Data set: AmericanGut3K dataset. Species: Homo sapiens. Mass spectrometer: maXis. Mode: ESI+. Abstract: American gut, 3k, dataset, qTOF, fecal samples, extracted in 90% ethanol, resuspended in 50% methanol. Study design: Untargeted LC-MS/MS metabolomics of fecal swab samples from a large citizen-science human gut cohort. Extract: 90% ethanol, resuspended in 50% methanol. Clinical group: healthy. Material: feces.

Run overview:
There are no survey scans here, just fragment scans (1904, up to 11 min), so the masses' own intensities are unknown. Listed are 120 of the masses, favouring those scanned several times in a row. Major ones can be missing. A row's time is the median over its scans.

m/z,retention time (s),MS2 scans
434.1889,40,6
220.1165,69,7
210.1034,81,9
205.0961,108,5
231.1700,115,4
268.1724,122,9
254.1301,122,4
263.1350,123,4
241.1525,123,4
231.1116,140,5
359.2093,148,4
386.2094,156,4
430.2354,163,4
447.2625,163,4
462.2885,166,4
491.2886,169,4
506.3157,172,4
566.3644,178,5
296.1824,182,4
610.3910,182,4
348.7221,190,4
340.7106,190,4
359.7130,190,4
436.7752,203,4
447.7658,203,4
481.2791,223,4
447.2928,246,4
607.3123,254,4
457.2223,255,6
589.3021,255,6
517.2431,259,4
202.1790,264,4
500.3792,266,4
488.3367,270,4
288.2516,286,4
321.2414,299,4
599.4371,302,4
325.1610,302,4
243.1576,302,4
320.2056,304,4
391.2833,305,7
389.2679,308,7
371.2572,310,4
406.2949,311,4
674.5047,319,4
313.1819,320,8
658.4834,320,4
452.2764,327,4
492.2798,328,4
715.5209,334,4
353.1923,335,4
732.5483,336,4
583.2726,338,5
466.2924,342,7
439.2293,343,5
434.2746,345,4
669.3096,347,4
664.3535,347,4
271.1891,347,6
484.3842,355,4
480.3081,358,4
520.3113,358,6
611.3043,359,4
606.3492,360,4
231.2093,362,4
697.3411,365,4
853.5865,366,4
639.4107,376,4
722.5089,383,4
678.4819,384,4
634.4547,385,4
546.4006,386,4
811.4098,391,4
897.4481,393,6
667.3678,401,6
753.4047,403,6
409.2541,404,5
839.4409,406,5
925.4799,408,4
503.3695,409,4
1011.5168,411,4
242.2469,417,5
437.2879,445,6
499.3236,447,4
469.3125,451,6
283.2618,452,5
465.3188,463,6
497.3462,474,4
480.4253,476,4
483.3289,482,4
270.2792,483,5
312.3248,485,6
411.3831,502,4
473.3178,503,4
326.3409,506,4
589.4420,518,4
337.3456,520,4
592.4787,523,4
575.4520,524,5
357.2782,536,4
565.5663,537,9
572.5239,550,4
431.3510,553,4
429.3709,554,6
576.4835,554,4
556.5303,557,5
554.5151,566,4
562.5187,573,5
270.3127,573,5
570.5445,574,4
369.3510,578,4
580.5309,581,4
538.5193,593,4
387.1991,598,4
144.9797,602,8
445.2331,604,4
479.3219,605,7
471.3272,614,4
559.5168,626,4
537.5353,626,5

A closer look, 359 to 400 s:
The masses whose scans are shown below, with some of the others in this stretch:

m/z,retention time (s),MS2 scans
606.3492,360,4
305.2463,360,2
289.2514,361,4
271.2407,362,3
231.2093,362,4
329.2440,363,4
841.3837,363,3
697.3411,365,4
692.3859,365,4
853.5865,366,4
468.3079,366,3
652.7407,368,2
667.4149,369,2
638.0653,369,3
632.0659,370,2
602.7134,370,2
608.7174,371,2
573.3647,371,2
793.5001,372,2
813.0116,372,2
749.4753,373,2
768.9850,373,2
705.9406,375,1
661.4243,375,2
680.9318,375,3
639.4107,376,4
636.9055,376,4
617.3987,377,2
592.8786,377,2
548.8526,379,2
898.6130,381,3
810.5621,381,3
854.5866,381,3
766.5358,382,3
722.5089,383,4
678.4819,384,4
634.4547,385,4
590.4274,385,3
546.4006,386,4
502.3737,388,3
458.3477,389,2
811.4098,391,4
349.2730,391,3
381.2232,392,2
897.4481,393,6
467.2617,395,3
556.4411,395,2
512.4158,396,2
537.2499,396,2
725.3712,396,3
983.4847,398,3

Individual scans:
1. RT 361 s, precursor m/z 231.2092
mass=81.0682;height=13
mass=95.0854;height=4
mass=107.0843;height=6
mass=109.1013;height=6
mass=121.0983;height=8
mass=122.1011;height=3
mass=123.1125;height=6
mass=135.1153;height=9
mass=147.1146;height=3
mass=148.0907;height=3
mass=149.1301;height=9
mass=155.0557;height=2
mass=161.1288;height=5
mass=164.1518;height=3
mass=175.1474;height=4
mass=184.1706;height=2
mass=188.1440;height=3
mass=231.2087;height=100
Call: The ion is C17H27+. This scan alone may not settle the call.

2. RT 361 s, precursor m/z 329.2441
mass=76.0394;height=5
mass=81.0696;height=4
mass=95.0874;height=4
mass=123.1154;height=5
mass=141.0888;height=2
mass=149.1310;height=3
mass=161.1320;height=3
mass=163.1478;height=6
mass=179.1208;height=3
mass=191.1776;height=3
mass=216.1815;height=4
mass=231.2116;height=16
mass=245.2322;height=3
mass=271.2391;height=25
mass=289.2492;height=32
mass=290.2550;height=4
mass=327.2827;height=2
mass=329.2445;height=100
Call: Best ion formula, uncertain: C20H34NaO2+.
Assigned peaks:
329.2445 C20H34NaO2+ precursor
231.2116 C17H27+ (loss of C3H7NaO2)
163.1478 C12H19+
161.1320 C12H17+
141.0888 C6H14NaO2+
81.0696 C6H9+
Possible structures for C20H34O2 [M+Na]+ (probability):
Plaunotol, CC(C)=CCCC(C)=CCCC(=CCCC(C)=CCO)CO (10%)
Trichodermanin F, CC1C(O)CC2CC3(C)CCC4C3C1(CCC4(C)O)C2(C)C (4%)
something else (86%)

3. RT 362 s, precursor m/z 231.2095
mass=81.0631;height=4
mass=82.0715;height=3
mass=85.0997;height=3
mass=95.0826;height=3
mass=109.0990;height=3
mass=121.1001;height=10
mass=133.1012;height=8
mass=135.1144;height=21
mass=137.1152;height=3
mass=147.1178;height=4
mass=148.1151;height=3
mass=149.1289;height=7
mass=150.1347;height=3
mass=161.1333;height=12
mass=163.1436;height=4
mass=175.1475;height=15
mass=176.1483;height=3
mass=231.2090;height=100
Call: The ion is C17H27+. This scan alone may not settle the call.

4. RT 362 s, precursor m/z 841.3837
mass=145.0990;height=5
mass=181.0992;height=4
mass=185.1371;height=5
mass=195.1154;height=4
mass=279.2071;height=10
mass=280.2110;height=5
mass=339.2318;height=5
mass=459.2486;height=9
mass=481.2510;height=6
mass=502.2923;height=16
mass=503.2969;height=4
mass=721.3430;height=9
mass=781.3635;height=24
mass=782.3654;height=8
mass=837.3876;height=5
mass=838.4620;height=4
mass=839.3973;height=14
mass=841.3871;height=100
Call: Best ion formula, uncertain: C41H54N8NaO10+. This scan alone may not settle the call.
Assigned peaks:
841.3871 C41H54N8NaO10+ precursor
781.3635 C39H50N8NaO8+ (loss of C2H4O2)
339.2318 C23H31O2+
195.1154 C15H15+
185.1371 C6H18N4NaO+

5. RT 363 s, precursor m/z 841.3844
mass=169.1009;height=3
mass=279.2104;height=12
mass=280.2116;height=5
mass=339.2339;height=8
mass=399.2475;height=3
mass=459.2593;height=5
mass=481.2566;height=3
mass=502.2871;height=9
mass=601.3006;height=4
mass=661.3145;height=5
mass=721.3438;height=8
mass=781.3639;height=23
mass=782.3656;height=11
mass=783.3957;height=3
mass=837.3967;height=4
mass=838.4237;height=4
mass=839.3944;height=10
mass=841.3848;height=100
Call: Best ion formula, uncertain: C41H54N8NaO10+. This scan alone may not settle the call.
Assigned peaks:
841.3848 C41H54N8NaO10+ precursor
783.3957 C40H54N7NaO8+•
781.3639 C39H50N8NaO8+ (loss of C2H4O2)
279.2104 C21H27+
169.1009 C13H13+

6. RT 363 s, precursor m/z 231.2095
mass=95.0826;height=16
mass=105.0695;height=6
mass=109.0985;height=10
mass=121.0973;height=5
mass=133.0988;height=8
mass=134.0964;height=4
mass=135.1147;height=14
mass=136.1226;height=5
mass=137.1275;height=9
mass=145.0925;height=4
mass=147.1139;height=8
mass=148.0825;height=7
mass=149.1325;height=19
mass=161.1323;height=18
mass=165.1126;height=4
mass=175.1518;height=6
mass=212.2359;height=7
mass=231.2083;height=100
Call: Fragments with one fitting formula: 161.1323 C12H17+, 149.1325 C11H17+, 105.0695 C8H9+.

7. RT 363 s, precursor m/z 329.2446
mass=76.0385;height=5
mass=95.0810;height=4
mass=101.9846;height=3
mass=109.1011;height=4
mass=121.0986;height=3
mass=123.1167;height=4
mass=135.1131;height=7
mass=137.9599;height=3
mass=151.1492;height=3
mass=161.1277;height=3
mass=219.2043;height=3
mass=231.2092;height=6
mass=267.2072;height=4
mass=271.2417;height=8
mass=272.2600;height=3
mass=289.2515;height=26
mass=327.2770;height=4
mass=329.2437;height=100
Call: Best ion formula, uncertain: C20H34NaO2+.
Assigned peaks:
329.2437 C20H34NaO2+ precursor
271.2417 C20H31+
123.1167 C9H15+
109.1011 C8H13+
Possible structures for C20H34O2 [M+Na]+ (probability):
CC1=CCC2C(C)(C)CCCC2(C)C1CCC(C)CC(=O)O (10%)
C=CC(C)(O)CCC1C(=C)CC(O)C2C(C)(C)CCCC12C (8%)
something else (82%)

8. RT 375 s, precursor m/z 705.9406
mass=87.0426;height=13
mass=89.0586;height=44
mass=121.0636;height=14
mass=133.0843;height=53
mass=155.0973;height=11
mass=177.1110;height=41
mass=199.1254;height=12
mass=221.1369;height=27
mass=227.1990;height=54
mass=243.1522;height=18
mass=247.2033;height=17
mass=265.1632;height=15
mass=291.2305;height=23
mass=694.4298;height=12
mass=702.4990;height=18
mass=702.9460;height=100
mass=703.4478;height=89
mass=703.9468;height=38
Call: Fragments with one fitting formula: 89.0586 C4H9O2+.

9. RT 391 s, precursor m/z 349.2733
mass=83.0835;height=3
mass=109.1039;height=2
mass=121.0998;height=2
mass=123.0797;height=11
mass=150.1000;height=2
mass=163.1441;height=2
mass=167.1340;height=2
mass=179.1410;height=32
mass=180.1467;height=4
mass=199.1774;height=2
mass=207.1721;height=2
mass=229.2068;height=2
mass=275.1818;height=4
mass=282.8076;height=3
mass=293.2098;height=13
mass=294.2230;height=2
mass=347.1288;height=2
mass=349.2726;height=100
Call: Ion C22H37O3+, likely [M+H]+ of C22H36O3; structure open.

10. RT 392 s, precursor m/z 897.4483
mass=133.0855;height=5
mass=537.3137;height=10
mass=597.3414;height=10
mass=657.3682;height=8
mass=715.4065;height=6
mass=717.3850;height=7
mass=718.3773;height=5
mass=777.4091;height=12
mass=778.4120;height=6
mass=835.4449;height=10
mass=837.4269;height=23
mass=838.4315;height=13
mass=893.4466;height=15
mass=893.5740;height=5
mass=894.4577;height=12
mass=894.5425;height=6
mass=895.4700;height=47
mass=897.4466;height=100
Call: Best ion formula, uncertain: C43H70NaO18+. This scan alone may not settle the call.

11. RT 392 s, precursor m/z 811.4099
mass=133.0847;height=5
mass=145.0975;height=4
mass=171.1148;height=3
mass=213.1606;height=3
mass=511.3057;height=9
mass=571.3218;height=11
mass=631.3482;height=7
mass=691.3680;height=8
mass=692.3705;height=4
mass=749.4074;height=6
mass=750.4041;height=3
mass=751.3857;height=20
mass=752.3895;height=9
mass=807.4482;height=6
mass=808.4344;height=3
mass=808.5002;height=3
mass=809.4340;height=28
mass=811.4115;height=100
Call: Best ion formula, uncertain: C39H64NaO16+. This scan alone may not settle the call.
Assigned peaks:
811.4115 C39H64NaO16+ precursor
751.3857 C37H60NaO14+ (loss of C2H4O2)
749.4074 C38H62NaO13+ (loss of CH2O3)
631.3482 C28H55O15+
571.3218 C31H48NaO8+
133.0847 C6H13O3+

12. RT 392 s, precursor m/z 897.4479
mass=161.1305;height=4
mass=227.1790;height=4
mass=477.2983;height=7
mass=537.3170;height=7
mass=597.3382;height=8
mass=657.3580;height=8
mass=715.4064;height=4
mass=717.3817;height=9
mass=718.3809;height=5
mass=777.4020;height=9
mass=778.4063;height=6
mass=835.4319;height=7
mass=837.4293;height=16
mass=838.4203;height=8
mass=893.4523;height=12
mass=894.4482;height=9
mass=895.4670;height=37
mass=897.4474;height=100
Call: Best ion formula, uncertain: C43H70NaO18+. This scan alone may not settle the call.
Assigned peaks:
897.4474 C43H70NaO18+ precursor
837.4293 C43H65O16+
778.4063 C39H63NaO14+•
717.3817 C37H58NaO12+
657.3580 C35H54NaO10+
597.3382 C33H50NaO8+
537.3170 C31H46NaO6+
227.1790 C17H23+

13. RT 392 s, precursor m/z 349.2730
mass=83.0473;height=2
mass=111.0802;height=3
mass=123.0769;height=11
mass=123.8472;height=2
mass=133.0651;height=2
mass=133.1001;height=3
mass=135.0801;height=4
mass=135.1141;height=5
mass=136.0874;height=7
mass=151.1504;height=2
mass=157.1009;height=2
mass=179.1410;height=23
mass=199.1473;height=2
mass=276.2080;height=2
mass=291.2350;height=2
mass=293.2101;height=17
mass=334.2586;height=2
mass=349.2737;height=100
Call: Ion C22H37O3+, likely [M+H]+ of C22H36O3; structure open.

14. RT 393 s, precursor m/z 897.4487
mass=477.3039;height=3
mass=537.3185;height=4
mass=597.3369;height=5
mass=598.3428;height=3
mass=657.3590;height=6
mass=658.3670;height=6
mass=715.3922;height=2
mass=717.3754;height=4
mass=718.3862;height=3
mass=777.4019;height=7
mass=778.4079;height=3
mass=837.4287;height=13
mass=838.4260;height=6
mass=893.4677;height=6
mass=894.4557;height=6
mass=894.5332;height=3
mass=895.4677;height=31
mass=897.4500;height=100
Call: Best ion formula, uncertain: C43H70NaO18+. This scan alone may not settle the call.
Assigned peaks:
897.4500 C43H70NaO18+ precursor
838.4260 C41H67NaO16+•
837.4287 C43H65O16+
718.3862 C37H59NaO12+•
715.3922 C36H59O14+
658.3670 C35H55NaO10+•
657.3590 C35H54NaO10+
597.3369 C33H50NaO8+
537.3185 C31H46NaO6+

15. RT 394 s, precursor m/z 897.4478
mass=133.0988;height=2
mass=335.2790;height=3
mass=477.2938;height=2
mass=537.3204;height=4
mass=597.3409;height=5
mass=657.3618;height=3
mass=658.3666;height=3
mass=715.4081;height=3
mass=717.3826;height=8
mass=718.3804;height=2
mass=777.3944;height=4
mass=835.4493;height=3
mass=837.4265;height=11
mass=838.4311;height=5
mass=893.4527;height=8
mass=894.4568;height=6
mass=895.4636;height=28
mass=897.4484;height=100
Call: Best ion formula, uncertain: C43H70NaO18+. This scan alone may not settle the call.

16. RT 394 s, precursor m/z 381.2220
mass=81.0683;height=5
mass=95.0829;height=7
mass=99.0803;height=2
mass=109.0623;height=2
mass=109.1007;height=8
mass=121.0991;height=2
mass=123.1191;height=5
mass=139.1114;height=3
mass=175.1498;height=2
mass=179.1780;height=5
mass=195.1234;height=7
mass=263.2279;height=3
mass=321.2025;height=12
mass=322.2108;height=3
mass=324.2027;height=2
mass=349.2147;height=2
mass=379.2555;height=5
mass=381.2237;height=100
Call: Best ion formula, uncertain: C19H34NaO6+. This scan alone may not settle the call.
Assigned peaks:
381.2237 C19H34NaO6+ precursor
321.2025 C17H30NaO4+ (loss of C2H4O2)
195.1234 C8H19O5+
179.1780 C13H23+
139.1114 C9H15O+
109.1007 C8H13+
109.0623 C5H10NaO+
99.0803 C6H11O+

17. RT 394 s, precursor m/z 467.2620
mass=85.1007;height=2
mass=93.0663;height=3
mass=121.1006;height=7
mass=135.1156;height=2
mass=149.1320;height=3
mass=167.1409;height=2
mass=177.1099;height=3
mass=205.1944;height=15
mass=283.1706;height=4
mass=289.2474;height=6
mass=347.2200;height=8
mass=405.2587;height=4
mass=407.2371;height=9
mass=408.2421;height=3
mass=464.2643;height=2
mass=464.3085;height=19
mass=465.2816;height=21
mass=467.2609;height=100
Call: Best ion formula, uncertain: C23H40NaO8+. This scan alone may not settle the call.

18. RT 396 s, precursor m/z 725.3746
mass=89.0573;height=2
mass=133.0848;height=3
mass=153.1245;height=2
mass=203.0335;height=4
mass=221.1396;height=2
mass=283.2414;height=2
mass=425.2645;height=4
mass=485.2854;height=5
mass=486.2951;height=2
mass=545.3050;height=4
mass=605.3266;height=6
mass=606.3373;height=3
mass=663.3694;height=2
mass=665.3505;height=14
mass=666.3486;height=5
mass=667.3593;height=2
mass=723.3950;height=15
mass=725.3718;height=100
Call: Best ion formula, uncertain: C35H58NaO14+. This scan alone may not settle the call.
Assigned peaks:
725.3718 C35H58NaO14+ precursor
665.3505 C33H54NaO12+ (loss of C2H4O2)
663.3694 C34H56NaO11+ (loss of CH2O3)
605.3266 C31H50NaO10+
545.3050 C29H46NaO8+
486.2951 C27H43NaO6+•
485.2854 C27H42NaO6+
425.2645 C25H38NaO4+
283.2414 C21H31+
203.0335 C11H7O4+
153.1245 C8H18NaO+
133.0848 C6H13O3+

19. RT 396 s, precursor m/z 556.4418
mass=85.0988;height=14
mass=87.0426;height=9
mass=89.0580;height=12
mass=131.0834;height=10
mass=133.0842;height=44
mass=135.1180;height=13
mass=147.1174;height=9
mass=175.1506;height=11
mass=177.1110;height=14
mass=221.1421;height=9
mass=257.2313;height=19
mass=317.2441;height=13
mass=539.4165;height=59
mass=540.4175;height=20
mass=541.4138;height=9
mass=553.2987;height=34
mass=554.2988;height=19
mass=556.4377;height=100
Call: Best ion formula, uncertain: C28H62NO9+. This scan alone may not settle the call.

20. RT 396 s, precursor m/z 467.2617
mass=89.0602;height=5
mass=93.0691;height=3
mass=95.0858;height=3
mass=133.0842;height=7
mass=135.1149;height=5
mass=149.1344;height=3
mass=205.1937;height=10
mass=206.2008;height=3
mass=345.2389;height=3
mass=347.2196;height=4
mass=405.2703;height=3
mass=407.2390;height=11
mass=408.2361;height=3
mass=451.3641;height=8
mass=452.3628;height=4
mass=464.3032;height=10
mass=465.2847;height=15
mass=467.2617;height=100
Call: Best ion formula, uncertain: C23H40NaO8+. This scan alone may not settle the call.

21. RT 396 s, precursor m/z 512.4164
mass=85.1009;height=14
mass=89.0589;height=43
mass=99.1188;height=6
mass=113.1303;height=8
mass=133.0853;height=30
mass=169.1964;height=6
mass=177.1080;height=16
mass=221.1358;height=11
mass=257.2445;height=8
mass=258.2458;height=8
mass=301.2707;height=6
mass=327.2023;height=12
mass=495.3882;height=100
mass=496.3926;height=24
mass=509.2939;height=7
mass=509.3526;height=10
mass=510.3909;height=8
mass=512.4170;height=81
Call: Best ion formula, uncertain: C26H58NO8+. This scan alone may not settle the call.
Assigned peaks:
512.4170 C26H58NO8+ precursor
495.3882 C26H55O8+ (loss of NH3)
327.2023 C14H31O8+
133.0853 C6H13O3+
89.0589 C4H9O2+
85.1009 C6H13+
Possible structures for C26H54O8 [M+NH4]+ (probability):
Dodecylheptaglycol, CCCCCCCCCCCCOCCOCCOCCOCCOCCOCCOCCO (24%)
something else (76%)

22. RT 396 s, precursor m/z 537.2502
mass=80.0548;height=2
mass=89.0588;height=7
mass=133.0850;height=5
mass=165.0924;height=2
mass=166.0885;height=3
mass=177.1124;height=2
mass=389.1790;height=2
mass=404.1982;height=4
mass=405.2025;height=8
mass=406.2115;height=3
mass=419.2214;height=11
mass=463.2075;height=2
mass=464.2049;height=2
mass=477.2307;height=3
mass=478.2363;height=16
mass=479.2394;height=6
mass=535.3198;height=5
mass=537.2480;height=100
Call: The ion is C32H33N4O4+. This scan alone may not settle the call.

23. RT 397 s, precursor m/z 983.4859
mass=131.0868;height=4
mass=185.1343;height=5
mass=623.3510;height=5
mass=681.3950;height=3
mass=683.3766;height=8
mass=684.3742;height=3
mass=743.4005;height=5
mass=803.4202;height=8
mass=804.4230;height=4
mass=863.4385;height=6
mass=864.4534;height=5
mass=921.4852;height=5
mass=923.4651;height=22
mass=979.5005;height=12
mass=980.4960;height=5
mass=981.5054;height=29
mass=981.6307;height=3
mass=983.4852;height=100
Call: Best ion formula, uncertain: C47H76NaO20+. This scan alone may not settle the call.
Assigned peaks:
983.4852 C47H76NaO20+ precursor
921.4852 C46H74NaO17+ (loss of CH2O3)
864.4534 C45H68O16+•
804.4230 C41H65NaO14+•
684.3742 C35H56O13+•
681.3950 C38H58NaO9+

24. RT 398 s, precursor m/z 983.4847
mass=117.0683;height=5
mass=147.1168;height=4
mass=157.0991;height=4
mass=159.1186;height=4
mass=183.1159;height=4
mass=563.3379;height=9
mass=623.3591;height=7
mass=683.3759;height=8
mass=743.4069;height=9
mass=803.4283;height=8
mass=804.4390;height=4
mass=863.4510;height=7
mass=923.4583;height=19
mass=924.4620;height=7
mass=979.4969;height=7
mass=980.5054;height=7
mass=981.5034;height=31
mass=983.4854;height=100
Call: Best ion formula, uncertain: C47H76NaO20+. This scan alone may not settle the call.
Assigned peaks:
983.4854 C47H76NaO20+ precursor
923.4583 C45H72NaO18+ (loss of C2H4O2)
743.4069 C34H63O17+
683.3759 C37H56NaO10+
183.1159 C14H15+
147.1168 C11H15+

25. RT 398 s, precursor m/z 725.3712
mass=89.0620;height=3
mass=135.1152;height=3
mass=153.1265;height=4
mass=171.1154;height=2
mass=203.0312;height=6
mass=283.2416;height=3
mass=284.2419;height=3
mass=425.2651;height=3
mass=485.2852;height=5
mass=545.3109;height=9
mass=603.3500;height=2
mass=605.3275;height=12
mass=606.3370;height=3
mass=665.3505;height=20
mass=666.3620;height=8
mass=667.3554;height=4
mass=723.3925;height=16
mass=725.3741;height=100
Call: Best ion formula, uncertain: C35H58NaO14+. This scan alone may not settle the call.
Assigned peaks:
725.3741 C35H58NaO14+ precursor
666.3620 C35H54O12+•
665.3505 C33H54NaO12+ (loss of C2H4O2)
545.3109 C29H46NaO8+
485.2852 C27H42NaO6+
425.2651 C25H38NaO4+
283.2416 C21H31+
203.0312 C9H8NaO4+
171.1154 C13H15+
153.1265 C10H17O+

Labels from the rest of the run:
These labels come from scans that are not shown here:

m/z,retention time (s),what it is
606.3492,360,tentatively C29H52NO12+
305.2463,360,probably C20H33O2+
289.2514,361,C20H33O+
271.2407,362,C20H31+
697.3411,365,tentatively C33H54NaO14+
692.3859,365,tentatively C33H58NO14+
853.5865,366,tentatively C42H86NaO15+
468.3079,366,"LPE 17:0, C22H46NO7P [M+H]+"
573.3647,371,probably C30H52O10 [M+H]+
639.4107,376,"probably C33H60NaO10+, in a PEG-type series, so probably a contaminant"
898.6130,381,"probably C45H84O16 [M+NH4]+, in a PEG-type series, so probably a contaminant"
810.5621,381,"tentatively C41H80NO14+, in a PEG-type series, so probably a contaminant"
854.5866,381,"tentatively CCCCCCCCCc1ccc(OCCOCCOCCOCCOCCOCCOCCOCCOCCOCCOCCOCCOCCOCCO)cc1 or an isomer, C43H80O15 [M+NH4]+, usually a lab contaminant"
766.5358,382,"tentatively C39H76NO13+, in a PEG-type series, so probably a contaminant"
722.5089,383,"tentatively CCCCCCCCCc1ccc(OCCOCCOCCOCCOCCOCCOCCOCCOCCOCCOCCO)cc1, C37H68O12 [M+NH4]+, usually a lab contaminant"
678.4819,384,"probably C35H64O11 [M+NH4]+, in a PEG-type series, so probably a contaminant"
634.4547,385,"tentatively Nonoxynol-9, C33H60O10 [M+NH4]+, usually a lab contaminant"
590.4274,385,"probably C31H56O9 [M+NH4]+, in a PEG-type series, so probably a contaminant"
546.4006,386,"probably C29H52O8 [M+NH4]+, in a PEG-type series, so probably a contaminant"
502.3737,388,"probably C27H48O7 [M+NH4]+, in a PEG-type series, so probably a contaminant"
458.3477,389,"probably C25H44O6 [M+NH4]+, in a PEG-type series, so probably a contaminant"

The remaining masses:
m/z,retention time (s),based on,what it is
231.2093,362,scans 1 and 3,probably C17H27+
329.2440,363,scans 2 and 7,tentatively C20H34NaO2+
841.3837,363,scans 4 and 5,tentatively C41H54N8NaO10+
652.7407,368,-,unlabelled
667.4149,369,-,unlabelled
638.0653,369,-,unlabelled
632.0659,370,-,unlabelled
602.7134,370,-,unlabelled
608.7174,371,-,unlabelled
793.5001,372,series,"likely a PEG-type polymer or detergent, in a series with steps of C2H4O"
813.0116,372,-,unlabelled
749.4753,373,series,"likely a PEG-type polymer or detergent, in a series with steps of C2H4O"
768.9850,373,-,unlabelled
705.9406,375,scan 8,unlabelled
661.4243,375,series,"likely a PEG-type polymer or detergent, in a series with steps of C2H4O"
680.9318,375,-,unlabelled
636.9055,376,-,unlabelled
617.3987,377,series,"likely a PEG-type polymer or detergent, in a series with steps of C2H4O"
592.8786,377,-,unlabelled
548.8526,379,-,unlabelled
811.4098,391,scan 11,tentatively C39H64NaO16+
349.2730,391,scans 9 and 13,probably C22H36O3 [M+H]+
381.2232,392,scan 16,tentatively C19H34NaO6+
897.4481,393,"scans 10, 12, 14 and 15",tentatively C43H70NaO18+
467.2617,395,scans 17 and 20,tentatively C23H40NaO8+
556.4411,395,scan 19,"tentatively C28H62NO9+, in a PEG-type series, so probably a contaminant"
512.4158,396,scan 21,"tentatively C26H58NO8+, in a PEG-type series, so probably a contaminant"
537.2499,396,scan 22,probably C32H33N4O4+
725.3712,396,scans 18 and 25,tentatively C35H58NaO14+
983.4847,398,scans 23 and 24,tentatively C47H76NaO20+